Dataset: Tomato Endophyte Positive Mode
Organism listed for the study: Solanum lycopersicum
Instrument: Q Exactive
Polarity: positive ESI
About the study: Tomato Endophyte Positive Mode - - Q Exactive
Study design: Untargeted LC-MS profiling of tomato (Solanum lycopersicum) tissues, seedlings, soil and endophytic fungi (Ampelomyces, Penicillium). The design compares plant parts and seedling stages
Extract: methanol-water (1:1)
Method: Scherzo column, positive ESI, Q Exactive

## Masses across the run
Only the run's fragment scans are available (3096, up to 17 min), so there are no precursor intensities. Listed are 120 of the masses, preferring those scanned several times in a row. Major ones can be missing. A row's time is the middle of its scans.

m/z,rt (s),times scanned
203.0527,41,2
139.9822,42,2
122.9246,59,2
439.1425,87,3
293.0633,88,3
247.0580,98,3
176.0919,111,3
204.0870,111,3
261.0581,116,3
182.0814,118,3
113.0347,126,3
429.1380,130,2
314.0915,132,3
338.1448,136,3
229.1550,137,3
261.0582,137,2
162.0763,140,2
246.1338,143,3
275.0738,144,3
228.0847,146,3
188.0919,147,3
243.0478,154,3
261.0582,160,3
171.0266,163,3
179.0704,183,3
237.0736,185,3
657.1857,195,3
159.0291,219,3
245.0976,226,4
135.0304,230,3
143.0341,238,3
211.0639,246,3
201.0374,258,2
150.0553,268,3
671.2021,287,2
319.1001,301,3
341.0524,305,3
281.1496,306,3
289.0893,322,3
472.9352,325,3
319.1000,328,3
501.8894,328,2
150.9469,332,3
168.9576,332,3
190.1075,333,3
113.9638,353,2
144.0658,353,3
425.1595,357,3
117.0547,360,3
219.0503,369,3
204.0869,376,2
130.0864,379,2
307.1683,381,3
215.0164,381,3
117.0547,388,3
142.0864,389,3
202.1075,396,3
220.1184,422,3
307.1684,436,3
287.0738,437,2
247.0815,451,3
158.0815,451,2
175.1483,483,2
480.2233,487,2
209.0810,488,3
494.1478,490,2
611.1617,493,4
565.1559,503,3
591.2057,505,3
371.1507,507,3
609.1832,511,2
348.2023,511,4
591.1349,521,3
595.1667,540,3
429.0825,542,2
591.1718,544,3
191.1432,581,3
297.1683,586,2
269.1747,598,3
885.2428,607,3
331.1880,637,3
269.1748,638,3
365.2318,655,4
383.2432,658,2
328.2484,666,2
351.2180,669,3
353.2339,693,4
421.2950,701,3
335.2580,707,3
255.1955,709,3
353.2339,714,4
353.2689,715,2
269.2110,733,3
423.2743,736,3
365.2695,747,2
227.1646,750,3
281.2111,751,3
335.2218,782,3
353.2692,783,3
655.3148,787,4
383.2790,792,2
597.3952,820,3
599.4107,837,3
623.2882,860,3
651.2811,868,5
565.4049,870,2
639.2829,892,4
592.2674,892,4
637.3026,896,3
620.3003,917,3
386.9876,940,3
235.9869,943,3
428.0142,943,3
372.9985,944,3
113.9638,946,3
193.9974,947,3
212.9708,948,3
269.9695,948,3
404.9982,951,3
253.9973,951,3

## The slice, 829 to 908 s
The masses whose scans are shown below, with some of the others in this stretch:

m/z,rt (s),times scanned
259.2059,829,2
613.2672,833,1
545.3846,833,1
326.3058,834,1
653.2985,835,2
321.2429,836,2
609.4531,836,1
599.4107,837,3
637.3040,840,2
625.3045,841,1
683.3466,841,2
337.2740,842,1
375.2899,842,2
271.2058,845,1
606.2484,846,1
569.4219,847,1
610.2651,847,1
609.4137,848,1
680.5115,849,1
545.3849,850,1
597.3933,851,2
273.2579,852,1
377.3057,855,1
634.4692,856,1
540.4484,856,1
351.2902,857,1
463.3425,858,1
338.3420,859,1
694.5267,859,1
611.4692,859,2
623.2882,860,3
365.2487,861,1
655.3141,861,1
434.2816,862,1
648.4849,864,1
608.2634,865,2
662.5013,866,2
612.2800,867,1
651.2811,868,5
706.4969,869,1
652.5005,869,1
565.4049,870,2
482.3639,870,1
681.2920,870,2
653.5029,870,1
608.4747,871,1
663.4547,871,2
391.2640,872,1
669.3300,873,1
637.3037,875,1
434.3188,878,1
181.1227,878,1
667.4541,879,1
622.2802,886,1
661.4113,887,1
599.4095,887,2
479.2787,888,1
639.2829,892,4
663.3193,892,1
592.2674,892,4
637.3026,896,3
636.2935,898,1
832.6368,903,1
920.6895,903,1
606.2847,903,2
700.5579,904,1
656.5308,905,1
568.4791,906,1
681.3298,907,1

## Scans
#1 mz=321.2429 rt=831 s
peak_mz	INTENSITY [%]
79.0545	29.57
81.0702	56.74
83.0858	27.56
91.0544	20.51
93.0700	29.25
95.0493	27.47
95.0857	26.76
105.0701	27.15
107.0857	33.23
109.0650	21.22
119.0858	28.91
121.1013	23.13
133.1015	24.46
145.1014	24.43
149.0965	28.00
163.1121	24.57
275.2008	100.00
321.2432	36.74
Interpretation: Tentatively the lipid FA 18:4;O ethyl ester (C20H32O3, [M+H]+).
Assigned peaks:
- 79.0545 C6H7+
- 81.0702 C6H9+
- 83.0858 C6H11+
- 91.0544 C7H7+
- 93.0700 C7H9+
- 95.0493 C6H7O+
- 95.0857 C7H11+
- 105.0701 C8H9+
- 107.0857 C8H11+
- 109.0650 C7H9O+
- 119.0858 C9H11+
- 121.1013 C9H13+
- 133.1015 C10H13+ (loss of C10H20O3)
- 145.1014 C11H13+ (loss of C9H20O3)
- 149.0965 C10H13O+ (loss of C10H20O2)
- 163.1121 C11H15O+ (loss of C9H18O2)
- 275.2008 C18H27O2+ (loss of C2H6O)
- 321.2432 C20H33O3+ precursor

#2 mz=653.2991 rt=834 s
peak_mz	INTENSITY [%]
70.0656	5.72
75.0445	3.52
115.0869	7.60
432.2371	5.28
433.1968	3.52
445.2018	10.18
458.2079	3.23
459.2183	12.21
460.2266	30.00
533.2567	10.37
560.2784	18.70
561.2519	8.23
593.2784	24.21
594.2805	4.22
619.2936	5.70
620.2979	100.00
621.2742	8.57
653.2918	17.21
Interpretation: Ion C37H41N4O7+, likely [M+H]+ of C37H40N4O7; structure open.

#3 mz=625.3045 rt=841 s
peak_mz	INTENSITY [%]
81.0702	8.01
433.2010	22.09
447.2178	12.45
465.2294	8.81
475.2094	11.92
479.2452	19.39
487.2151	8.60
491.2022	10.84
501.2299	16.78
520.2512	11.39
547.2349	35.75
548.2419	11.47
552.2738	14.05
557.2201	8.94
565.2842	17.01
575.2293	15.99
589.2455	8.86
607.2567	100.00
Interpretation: Losses from the precursor: C2H4O2 to 565.2842, C6H10O4 to 479.2452. Low-mass fragments fit 81.0702 C6H9+.

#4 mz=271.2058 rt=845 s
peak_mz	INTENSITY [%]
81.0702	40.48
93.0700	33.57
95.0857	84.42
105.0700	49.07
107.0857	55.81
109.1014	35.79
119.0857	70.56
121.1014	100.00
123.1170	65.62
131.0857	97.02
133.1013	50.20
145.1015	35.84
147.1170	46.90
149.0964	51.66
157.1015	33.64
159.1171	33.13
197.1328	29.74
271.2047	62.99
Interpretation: The ion is C19H27O+.
Assigned peaks:
- 81.0702 C6H9+ (loss of C13H18O)
- 93.0700 C7H9+ (loss of C12H18O)
- 95.0857 C7H11+ (loss of C12H16O)
- 105.0700 C8H9+ (loss of C11H18O)
- 107.0857 C8H11+ (loss of C11H16O)
- 109.1014 C8H13+ (loss of C11H14O)
- 119.0857 C9H11+ (loss of C10H16O)
- 121.1014 C9H13+ (loss of C10H14O)
- 123.1170 C9H15+ (loss of C10H12O)
- 131.0857 C10H11+ (loss of C9H16O)
- 133.1013 C10H13+ (loss of C9H14O)
- 145.1015 C11H13+ (loss of C8H14O)
- 147.1170 C11H15+ (loss of C8H12O)
- 149.0964 C10H13O+ (loss of C9H14)
- 157.1015 C12H13+ (loss of C7H14O)
- 159.1171 C12H15+ (loss of C7H12O)
- 197.1328 C15H17+ (loss of C4H10O)
- 271.2047 C19H27O+ precursor

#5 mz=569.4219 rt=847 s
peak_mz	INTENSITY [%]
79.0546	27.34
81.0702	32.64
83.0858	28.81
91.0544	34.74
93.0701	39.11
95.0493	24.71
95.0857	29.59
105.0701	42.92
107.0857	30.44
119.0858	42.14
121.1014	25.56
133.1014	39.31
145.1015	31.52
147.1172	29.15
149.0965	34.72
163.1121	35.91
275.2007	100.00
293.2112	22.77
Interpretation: The ion is C36H57O5+.
Assigned peaks:
- 79.0546 C6H7+
- 81.0702 C6H9+
- 83.0858 C6H11+
- 91.0544 C7H7+
- 93.0701 C7H9+
- 95.0493 C6H7O+
- 95.0857 C7H11+
- 105.0701 C8H9+
- 107.0857 C8H11+
- 119.0858 C9H11+
- 121.1014 C9H13+
- 133.1014 C10H13+
- 145.1015 C11H13+
- 147.1172 C11H15+
- 149.0965 C10H13O+
- 163.1121 C11H15O+
- 275.2007 C18H27O2+
- 293.2112 C18H29O3+

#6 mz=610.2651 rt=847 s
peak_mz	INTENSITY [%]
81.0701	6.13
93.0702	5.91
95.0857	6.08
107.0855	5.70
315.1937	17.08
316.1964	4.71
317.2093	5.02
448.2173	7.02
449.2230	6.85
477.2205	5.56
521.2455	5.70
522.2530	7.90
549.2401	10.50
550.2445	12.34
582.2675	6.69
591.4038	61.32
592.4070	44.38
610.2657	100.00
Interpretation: Losses from the precursor: C2H4O2 to 550.2445. Low-mass fragments fit 107.0855 C8H11+, 95.0857 C7H11+, 93.0702 C7H9+, 81.0701 C6H9+.

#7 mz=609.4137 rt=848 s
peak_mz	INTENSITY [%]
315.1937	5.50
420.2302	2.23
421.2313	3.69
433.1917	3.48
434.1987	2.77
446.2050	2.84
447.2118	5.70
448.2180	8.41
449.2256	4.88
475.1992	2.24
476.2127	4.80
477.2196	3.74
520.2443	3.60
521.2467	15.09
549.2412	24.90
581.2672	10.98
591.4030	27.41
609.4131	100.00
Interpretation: Ion C36H58NaO6+, likely [M+Na]+ of C36H58O6; structure open.

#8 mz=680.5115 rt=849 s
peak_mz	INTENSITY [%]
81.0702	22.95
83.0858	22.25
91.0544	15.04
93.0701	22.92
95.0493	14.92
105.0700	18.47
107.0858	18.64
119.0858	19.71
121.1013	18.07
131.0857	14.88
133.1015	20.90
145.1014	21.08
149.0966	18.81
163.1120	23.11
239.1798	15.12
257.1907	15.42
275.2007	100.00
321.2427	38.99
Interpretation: Ion formula probably C39H70NO8+. Another ion of the same compound would help confirm this.
Assigned peaks:
- 81.0702 C6H9+
- 83.0858 C6H11+
- 91.0544 C7H7+
- 93.0701 C7H9+
- 95.0493 C6H7O+
- 105.0700 C8H9+
- 107.0858 C8H11+
- 119.0858 C9H11+
- 121.1013 C9H13+
- 131.0857 C10H11+
- 133.1015 C10H13+
- 145.1014 C11H13+
- 149.0966 C10H13O+
- 163.1120 C11H15O+
- 239.1798 C18H23+
- 257.1907 C18H25O+
- 275.2007 C18H27O2+
- 321.2427 C20H33O3+

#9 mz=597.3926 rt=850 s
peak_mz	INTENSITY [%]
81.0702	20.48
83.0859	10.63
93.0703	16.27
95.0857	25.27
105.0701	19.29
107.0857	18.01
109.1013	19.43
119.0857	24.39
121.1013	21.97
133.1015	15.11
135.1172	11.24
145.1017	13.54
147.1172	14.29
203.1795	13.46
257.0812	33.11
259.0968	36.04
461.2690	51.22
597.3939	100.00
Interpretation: The ion is C40H53O4+.
Assigned peaks:
- 81.0702 C6H9+
- 83.0859 C6H11+
- 93.0703 C7H9+
- 95.0857 C7H11+
- 105.0701 C8H9+
- 107.0857 C8H11+
- 109.1013 C8H13+
- 119.0857 C9H11+
- 121.1013 C9H13+
- 133.1015 C10H13+
- 135.1172 C10H15+
- 145.1017 C11H13+
- 147.1172 C11H15+
- 203.1795 C15H23+
- 257.0812 C15H13O4+
- 259.0968 C15H15O4+
- 461.2690 C30H37O4+ (loss of C10H16)
- 597.3939 C40H53O4+ precursor

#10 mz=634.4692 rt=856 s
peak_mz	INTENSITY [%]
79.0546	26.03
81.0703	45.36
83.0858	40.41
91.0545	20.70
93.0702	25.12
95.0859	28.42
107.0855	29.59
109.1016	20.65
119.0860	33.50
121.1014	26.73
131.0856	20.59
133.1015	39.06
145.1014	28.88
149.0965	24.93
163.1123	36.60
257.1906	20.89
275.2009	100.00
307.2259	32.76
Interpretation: Ion formula probably C37H64NO7+.
Assigned peaks:
- 79.0546 C6H7+
- 81.0703 C6H9+
- 83.0858 C6H11+
- 91.0545 C7H7+
- 93.0702 C7H9+
- 95.0859 C7H11+
- 107.0855 C8H11+
- 109.1016 C8H13+
- 119.0860 C9H11+
- 121.1014 C9H13+
- 131.0856 C10H11+
- 133.1015 C10H13+
- 145.1014 C11H13+
- 149.0965 C10H13O+
- 163.1123 C11H15O+
- 257.1906 C18H25O+
- 275.2009 C18H27O2+

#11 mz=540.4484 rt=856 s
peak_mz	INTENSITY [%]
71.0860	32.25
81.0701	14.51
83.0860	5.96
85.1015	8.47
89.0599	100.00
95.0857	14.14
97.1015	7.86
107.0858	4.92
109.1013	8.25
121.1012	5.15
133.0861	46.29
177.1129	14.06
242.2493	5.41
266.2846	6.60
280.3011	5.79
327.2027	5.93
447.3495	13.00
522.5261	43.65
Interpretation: Ion C28H62NO8+, likely [M+NH4]+ of C28H58O8; structure open.
Assigned peaks:
- 71.0860 C5H11+
- 81.0701 C6H9+
- 83.0860 C6H11+
- 85.1015 C6H13+
- 95.0857 C7H11+
- 97.1015 C7H13+
- 107.0858 C8H11+
- 109.1013 C8H13+
- 121.1012 C9H13+
- 266.2846 C18H36N+
- 280.3011 C19H38N+
- 327.2027 C14H31O8+
Possible structures for C28H58O8 [M+NH4]+ (probability):
- 52% CCCCCCCCCCCCCCOCCOCCOCCOCCOCCOCCOCCO
- 48% none of these

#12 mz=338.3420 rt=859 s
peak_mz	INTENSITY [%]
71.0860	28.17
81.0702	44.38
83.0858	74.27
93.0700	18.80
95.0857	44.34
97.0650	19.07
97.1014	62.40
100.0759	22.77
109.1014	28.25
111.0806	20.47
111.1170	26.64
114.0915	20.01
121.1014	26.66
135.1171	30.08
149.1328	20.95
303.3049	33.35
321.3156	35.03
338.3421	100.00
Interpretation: Ion C22H44NO+, likely [M+H]+ of C22H43NO; structure open.
Assigned peaks:
- 71.0860 C5H11+
- 81.0702 C6H9+
- 83.0858 C6H11+
- 93.0700 C7H9+
- 95.0857 C7H11+
- 97.0650 C6H9O+
- 97.1014 C7H13+
- 100.0759 C5H10NO+
- 109.1014 C8H13+
- 111.0806 C7H11O+
- 111.1170 C8H15+
- 114.0915 C6H12NO+
- 121.1014 C9H13+
- 135.1171 C10H15+
- 149.1328 C11H17+
- 303.3049 C22H39+ (loss of H2O + NH3)
- 321.3156 C22H41O+ (loss of NH3)
- 338.3421 C22H44NO+ precursor

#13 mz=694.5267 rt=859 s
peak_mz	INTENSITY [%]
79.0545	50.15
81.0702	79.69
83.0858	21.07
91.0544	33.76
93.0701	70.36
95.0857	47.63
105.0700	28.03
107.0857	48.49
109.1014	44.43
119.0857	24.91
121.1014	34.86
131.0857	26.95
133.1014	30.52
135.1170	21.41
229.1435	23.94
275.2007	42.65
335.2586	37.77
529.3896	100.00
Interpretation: Ion formula probably C40H72NO8+. Class: Sphingolipids. A better scan would help confirm this.
Assigned peaks:
- 79.0545 C6H7+
- 81.0702 C6H9+
- 83.0858 C6H11+
- 91.0544 C7H7+
- 93.0701 C7H9+
- 95.0857 C7H11+
- 105.0700 C8H9+
- 107.0857 C8H11+
- 109.1014 C8H13+
- 119.0857 C9H11+
- 121.1014 C9H13+
- 131.0857 C10H11+
- 133.1014 C10H13+
- 135.1170 C10H15+
- 229.1435 C12H21O4+
- 275.2007 C18H27O2+
- 335.2586 C21H35O3+

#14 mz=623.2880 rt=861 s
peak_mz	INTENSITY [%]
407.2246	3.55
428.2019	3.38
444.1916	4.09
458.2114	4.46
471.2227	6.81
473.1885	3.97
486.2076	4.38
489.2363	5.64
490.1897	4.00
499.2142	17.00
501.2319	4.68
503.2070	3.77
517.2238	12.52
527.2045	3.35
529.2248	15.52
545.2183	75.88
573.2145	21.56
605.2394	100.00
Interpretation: Ion formula probably C36H39N4O6+. A better scan would help confirm this.

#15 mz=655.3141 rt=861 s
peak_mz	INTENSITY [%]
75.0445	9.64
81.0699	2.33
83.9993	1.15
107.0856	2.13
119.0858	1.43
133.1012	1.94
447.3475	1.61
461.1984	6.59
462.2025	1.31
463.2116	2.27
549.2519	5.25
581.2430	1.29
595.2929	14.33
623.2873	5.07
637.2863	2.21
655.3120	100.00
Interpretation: Ion C37H43N4O7+, likely [M+H]+ of C37H42N4O7; structure open.
Assigned peaks:
- 75.0445 C3H7O2+
- 81.0699 C6H9+
- 107.0856 C8H11+
- 119.0858 C9H11+
- 133.1012 C10H13+
- 461.1984 C29H25N4O2+ (loss of C8H18O5)
- 463.2116 C28H31O6+ (loss of C9H12N4O)
- 595.2929 C35H39N4O5+ (loss of C2H4O2)
- 623.2873 C36H39N4O6+ (loss of CH4O)
- 655.3120 C37H43N4O7+ precursor
Possible structures for C37H42N4O7 [M+H]+ (probability):
- 44% C=Cc1c(C)c2cc3[nH]c(cc4nc(c(CC(=O)OC)c5nc(cc1[nH]2)C(C)=C5C(=O)OC)C(CCC(=O)OC)C4C)c(C)c3CCO
- 8% C=Cc1c2[nH]c(c1C)C=C1NC(=C(C(=O)C(=O)OC)c3[nH]c(c(C)c3C(=O)OC)C=c3[nH]c(c(C)c3CC)=C2)C(CCC(=O)OC)C1C
- 4% CCC1c2cc3[nH]c4c(c3C)C(=O)C(C(=O)OC)c4c3nc(cc4[nH]c(cc(n2)C1C)c(C(C)=O)c4C)C(C)C3CCC(=O)OCCO
- 44% none of these

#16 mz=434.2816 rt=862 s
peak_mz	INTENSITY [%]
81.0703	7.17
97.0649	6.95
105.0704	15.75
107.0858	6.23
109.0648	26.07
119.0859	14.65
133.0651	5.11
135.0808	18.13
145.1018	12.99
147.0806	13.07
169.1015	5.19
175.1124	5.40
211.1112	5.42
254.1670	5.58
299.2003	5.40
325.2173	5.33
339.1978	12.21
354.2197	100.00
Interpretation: Low-mass fragments fit 169.1015 C13H13+, 145.1018 C11H13+, 135.0808 C9H11O+, 119.0859 C9H11+, 109.0648 C7H9O+, 107.0858 C8H11+, 105.0704 C8H9+, 97.0649 C6H9O+, 81.0703 C6H9+. Tentative formulas, best first: C26H41ClNO2+ 0.12.

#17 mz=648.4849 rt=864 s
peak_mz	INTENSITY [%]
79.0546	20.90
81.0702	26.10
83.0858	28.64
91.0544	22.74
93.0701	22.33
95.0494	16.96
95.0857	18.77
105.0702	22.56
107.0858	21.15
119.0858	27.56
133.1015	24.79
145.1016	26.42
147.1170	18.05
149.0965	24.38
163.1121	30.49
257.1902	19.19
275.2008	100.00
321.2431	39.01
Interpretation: Tentative formulas, best first: C38H66NO7+ 0.74. Under C38H66NO7+: peaks explained: 321.2431 C20H33O3+, 275.2008 C18H27O2+, 257.1902 C18H25O+, 163.1121 C11H15O+, 149.0965 C10H13O+, 147.1170 C11H15+, 145.1016 C11H13+, 133.1015 C10H13+, 119.0858 C9H11+, 107.0858 C8H11+, 105.0702 C8H9+, 95.0857 C7H11+, 95.0494 C6H7O+, 93.0701 C7H9+, 91.0544 C7H7+, 83.0858 C6H11+, 81.0702 C6H9+, 79.0546 C6H7+.

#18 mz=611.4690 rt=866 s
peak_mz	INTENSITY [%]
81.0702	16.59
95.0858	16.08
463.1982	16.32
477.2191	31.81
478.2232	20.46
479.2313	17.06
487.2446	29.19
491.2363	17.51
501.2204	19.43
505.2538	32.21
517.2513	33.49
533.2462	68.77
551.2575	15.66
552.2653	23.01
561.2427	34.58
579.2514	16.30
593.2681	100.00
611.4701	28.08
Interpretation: The ion is C39H63O5+. A better scan would help confirm this.

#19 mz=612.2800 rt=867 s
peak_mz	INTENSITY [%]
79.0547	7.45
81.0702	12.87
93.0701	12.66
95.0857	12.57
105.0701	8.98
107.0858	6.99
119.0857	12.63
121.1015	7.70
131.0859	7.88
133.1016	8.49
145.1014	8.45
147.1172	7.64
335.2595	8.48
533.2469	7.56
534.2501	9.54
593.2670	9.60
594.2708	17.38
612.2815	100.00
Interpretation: Losses from the precursor: H2O to 594.2708. Tentative formulas, best first: C33H42NO10+ 0.67. Under C33H42NO10+: fragment formulas: 594.2708 C33H40NO9+, 534.2501 C31H36NO7+, 335.2595 C21H35O3+, 147.1172 C11H15+, 145.1014 C11H13+, 133.1016 C10H13+, 131.0859 C10H11+, 121.1015 C9H13+, 119.0857 C9H11+, 107.0858 C8H11+, 105.0701 C8H9+, 95.0857 C7H11+, 93.0701 C7H9+, 81.0702 C6H9+, 79.0547 C6H7+.

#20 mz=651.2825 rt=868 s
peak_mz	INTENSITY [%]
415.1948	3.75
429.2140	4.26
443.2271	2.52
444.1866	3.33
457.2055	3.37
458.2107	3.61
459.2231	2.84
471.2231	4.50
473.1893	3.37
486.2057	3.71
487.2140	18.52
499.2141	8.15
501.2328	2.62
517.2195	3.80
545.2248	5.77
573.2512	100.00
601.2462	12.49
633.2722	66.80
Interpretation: Ion C37H39N4O7+, likely [M+H]+ of C37H38N4O7; structure open.
Assigned peaks:
- 429.2140 C22H29N4O5+
- 471.2231 C24H31N4O6+ (loss of C13H8O)
- 573.2512 C35H33N4O4+ (loss of C2H6O3)
- 601.2462 C36H33N4O5+
- 633.2722 C37H37N4O6+ (loss of H2O)

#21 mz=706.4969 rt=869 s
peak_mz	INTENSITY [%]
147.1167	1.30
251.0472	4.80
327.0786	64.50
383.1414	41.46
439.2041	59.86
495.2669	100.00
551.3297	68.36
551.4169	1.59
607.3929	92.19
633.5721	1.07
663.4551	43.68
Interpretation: Tentative formulas, best first: C44H69NO4P+ 0.12.

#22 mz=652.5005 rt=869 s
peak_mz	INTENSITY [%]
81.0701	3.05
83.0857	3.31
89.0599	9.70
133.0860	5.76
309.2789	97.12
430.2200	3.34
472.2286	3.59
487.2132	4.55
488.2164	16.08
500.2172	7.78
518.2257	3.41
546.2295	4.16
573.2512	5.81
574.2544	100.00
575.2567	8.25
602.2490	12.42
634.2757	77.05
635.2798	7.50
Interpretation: The ion is C34H70NO10+. A better scan would help confirm this. Much of the strong signal is not assigned to this ion.

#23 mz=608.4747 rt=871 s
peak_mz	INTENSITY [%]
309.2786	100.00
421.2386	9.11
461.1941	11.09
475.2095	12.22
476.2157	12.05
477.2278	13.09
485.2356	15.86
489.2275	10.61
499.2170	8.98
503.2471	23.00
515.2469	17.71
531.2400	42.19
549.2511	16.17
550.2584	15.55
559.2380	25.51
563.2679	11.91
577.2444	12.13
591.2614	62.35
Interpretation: Ion formula probably C32H66NO9+. A better scan would help confirm this. Much of the strong signal is not assigned to this ion.

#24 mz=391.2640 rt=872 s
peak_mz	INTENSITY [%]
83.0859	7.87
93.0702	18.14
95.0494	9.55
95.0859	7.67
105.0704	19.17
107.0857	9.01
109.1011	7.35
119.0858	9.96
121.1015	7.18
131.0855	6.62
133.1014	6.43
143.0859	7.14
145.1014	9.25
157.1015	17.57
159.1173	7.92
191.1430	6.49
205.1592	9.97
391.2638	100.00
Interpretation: Ion formula probably C27H35O2+.
Assigned peaks:
- 83.0859 C6H11+
- 93.0702 C7H9+
- 95.0494 C6H7O+
- 95.0859 C7H11+
- 105.0704 C8H9+
- 107.0857 C8H11+
- 109.1011 C8H13+
- 119.0858 C9H11+
- 121.1015 C9H13+
- 131.0855 C10H11+
- 133.1014 C10H13+
- 143.0859 C11H11+
- 145.1014 C11H13+
- 157.1015 C12H13+
- 159.1173 C12H15+
- 191.1430 C13H19O+
- 205.1592 C14H21O+ (loss of C13H14O)
- 391.2638 C27H35O2+ precursor

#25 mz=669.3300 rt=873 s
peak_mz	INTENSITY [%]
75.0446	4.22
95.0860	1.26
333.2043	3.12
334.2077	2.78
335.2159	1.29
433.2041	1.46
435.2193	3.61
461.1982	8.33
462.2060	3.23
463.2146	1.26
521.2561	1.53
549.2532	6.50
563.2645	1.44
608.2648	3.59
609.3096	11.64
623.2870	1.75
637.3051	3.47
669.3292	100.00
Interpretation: Ion C38H45N4O7+, likely [M+H]+ of C38H44N4O7; structure open. A better scan would help confirm this.
Assigned peaks:
- 75.0446 C3H7O2+
- 95.0860 C7H11+
- 333.2043 C18H27N3O3+•
- 435.2193 C28H27N4O+
- 462.2060 C31H28NO3+
- 463.2146 C29H27N4O2+
- 549.2532 C35H35NO5+•
- 563.2645 C34H35N4O4+ (loss of C4H10O3)
- 608.2648 C37H38NO7+ (loss of CH7N3)
- 623.2870 C36H39N4O6+ (loss of C2H6O)
- 637.3051 C37H41N4O6+ (loss of CH4O)
- 669.3292 C38H45N4O7+ precursor
Possible structures for C38H44N4O7 [M+H]+ (probability):
- 16% CCc1c(C)c2[nH]c1=Cc1[nH]c3c(c1C)C(=O)C(C)(C(=O)OC)C3=C1NC(=Cc3[nH]c(c(CC(=O)OC)c3C)C=2)C(C)C1CCC(=O)OC
- 84% none of these

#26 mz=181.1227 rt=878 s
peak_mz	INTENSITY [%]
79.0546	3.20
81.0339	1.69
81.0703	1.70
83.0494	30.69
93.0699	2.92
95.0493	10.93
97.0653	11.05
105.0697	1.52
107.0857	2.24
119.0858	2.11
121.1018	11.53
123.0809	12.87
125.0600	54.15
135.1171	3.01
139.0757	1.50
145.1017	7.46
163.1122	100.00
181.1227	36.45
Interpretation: Ion C11H17O2+, likely [M+H]+ of C11H16O2; structure open.
Assigned peaks:
- 83.0494 C5H7O+ (loss of C6H10O)
- 95.0493 C6H7O+ (loss of C5H10O)
- 97.0653 C6H9O+ (loss of C5H8O)
- 121.1018 C9H13+ (loss of C2H4O2)
- 123.0809 C8H11O+ (loss of C3H6O)
- 125.0600 C7H9O2+ (loss of C4H8)
- 145.1017 C11H13+ (loss of 2 H2O)
- 163.1122 C11H15O+ (loss of H2O)
- 181.1227 C11H17O2+ precursor
Possible structures for C11H16O2 [M+H]+ (probability):
- 10% 3-methyl-1-(7-oxabicyclo[2.2.1]heptan-2-yl)but-2-en-1-one, CC(C)=CC(=O)C1CC2CCC1O2
- 6% 2,2-dimethyl-5,6,7,8-tetrahydro-3H-chromen-4-one, CC1(C)CC(=O)C2=C(CCCC2)O1
- 3% CC(C)=CC(=O)CC1CCCC1=O (in silico)
- 81% none of these

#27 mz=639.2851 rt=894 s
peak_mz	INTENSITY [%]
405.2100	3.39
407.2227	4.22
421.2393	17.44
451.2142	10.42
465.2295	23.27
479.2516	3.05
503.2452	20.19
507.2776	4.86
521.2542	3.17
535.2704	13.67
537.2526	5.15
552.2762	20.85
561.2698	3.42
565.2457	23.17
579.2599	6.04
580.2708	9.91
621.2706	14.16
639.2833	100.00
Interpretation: Ion C33H40FN4O8+; neutral C33H39FN4O8, RDBE 16; structure open.
Assigned peaks:
- 405.2100 C24H26FN4O+
- 552.2762 C32H39FNO6+ (loss of CHN3O2)
- 561.2698 C31H37N4O6+ (loss of C2H3FO2)
- 579.2599 C31H37N3O8+•
- 621.2706 C33H38FN4O7+ (loss of H2O)
- 639.2833 C33H40FN4O8+ precursor

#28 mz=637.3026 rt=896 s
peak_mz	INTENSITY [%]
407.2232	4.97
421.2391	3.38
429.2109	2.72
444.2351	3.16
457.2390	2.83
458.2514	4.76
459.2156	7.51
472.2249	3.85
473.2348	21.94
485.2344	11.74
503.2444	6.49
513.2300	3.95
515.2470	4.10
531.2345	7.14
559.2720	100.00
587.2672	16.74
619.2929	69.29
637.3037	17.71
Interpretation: Ion C37H41N4O6+, likely [M+H]+ of C37H40N4O6; structure open.
Assigned peaks:
- 559.2720 C35H35N4O3+ (loss of C2H6O3)
- 587.2672 C36H35N4O4+
- 619.2929 C37H39N4O5+ (loss of H2O)
- 637.3037 C37H41N4O6+ precursor

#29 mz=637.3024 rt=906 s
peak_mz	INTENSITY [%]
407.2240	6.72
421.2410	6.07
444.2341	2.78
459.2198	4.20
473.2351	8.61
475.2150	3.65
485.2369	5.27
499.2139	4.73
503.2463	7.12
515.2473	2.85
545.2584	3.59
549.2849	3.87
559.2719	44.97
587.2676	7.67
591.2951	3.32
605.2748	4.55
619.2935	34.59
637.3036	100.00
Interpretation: Ion C37H41N4O6+, likely [M+H]+ of C37H40N4O6; structure open.
Assigned peaks:
- 407.2240 C27H27N4+
- 421.2410 C30H31NO+•
- 444.2341 C32H30NO+ (loss of C5H11N3O5)
- 473.2351 C31H29N4O+ (loss of C6H12O5)
- 485.2369 C34H31NO2+•
- 499.2139 C31H31O6+ (loss of C6H10N4)
- 559.2719 C35H35N4O3+ (loss of C2H6O3)
- 587.2676 C36H35N4O4+
- 605.2748 C36H37N4O5+ (loss of CH4O)
- 619.2935 C37H39N4O5+ (loss of H2O)
- 637.3036 C37H41N4O6+ precursor

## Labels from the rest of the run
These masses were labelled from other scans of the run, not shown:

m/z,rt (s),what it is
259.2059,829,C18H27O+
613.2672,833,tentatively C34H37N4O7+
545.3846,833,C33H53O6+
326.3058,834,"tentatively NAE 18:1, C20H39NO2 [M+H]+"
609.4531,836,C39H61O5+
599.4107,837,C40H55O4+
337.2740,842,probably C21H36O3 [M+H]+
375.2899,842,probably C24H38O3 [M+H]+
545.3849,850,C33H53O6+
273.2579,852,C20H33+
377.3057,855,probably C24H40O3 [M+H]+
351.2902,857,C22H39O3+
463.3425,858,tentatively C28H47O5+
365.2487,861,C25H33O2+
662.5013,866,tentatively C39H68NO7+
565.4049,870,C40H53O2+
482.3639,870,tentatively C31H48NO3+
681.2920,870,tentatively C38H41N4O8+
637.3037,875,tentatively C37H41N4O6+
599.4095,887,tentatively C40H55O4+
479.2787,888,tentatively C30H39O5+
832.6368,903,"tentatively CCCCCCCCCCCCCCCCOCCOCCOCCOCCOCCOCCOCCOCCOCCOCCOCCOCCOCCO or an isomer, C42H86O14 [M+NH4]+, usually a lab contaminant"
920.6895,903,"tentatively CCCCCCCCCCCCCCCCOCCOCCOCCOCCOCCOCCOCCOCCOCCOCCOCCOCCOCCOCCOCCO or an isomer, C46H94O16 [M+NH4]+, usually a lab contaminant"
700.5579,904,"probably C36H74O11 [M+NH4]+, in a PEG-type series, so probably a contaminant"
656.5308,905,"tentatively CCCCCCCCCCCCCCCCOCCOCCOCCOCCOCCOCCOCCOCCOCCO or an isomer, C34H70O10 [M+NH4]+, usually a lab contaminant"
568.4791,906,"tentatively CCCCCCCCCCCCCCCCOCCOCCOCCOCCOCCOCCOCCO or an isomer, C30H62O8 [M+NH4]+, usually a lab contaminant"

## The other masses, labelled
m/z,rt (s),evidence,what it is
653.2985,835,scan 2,probably C37H40N4O7 [M+H]+
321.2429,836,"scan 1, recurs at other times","tentatively FA 18:4;O ethyl ester, C20H32O3 [M+H]+ (perhaps background, or a peak's tail)"
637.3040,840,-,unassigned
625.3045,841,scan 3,unassigned
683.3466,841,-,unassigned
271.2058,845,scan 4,C19H27O+
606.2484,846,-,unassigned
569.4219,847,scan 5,C36H57O5+
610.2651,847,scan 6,unassigned
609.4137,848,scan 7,probably C36H58O6 [M+Na]+
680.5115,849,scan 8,tentatively C39H70NO8+
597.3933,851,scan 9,C40H53O4+
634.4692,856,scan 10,tentatively C37H64NO7+
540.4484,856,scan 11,probably C28H58O8 [M+NH4]+
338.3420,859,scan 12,probably C22H43NO [M+H]+
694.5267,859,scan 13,tentatively C40H72NO8+
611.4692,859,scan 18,probably C39H63O5+
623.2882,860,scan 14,tentatively C36H39N4O6+
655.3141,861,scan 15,probably C37H42N4O7 [M+H]+
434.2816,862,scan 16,unassigned
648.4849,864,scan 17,unassigned
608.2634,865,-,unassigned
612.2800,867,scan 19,unassigned
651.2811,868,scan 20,probably C37H38N4O7 [M+H]+
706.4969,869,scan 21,unassigned
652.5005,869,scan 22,probably C34H70NO10+ (the spectrum may be mixed)
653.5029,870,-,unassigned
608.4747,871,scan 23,tentatively C32H66NO9+ (the spectrum may be mixed)
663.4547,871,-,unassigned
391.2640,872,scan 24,tentatively C27H35O2+
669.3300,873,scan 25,probably C38H44N4O7 [M+H]+
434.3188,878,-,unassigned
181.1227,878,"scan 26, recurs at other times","probably C11H16O2 [M+H]+ (perhaps background, or a peak's tail)"
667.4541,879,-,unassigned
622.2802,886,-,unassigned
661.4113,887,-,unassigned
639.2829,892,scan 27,C33H40FN4O8+
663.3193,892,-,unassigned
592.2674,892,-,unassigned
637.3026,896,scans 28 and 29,probably C37H40N4O6 [M+H]+
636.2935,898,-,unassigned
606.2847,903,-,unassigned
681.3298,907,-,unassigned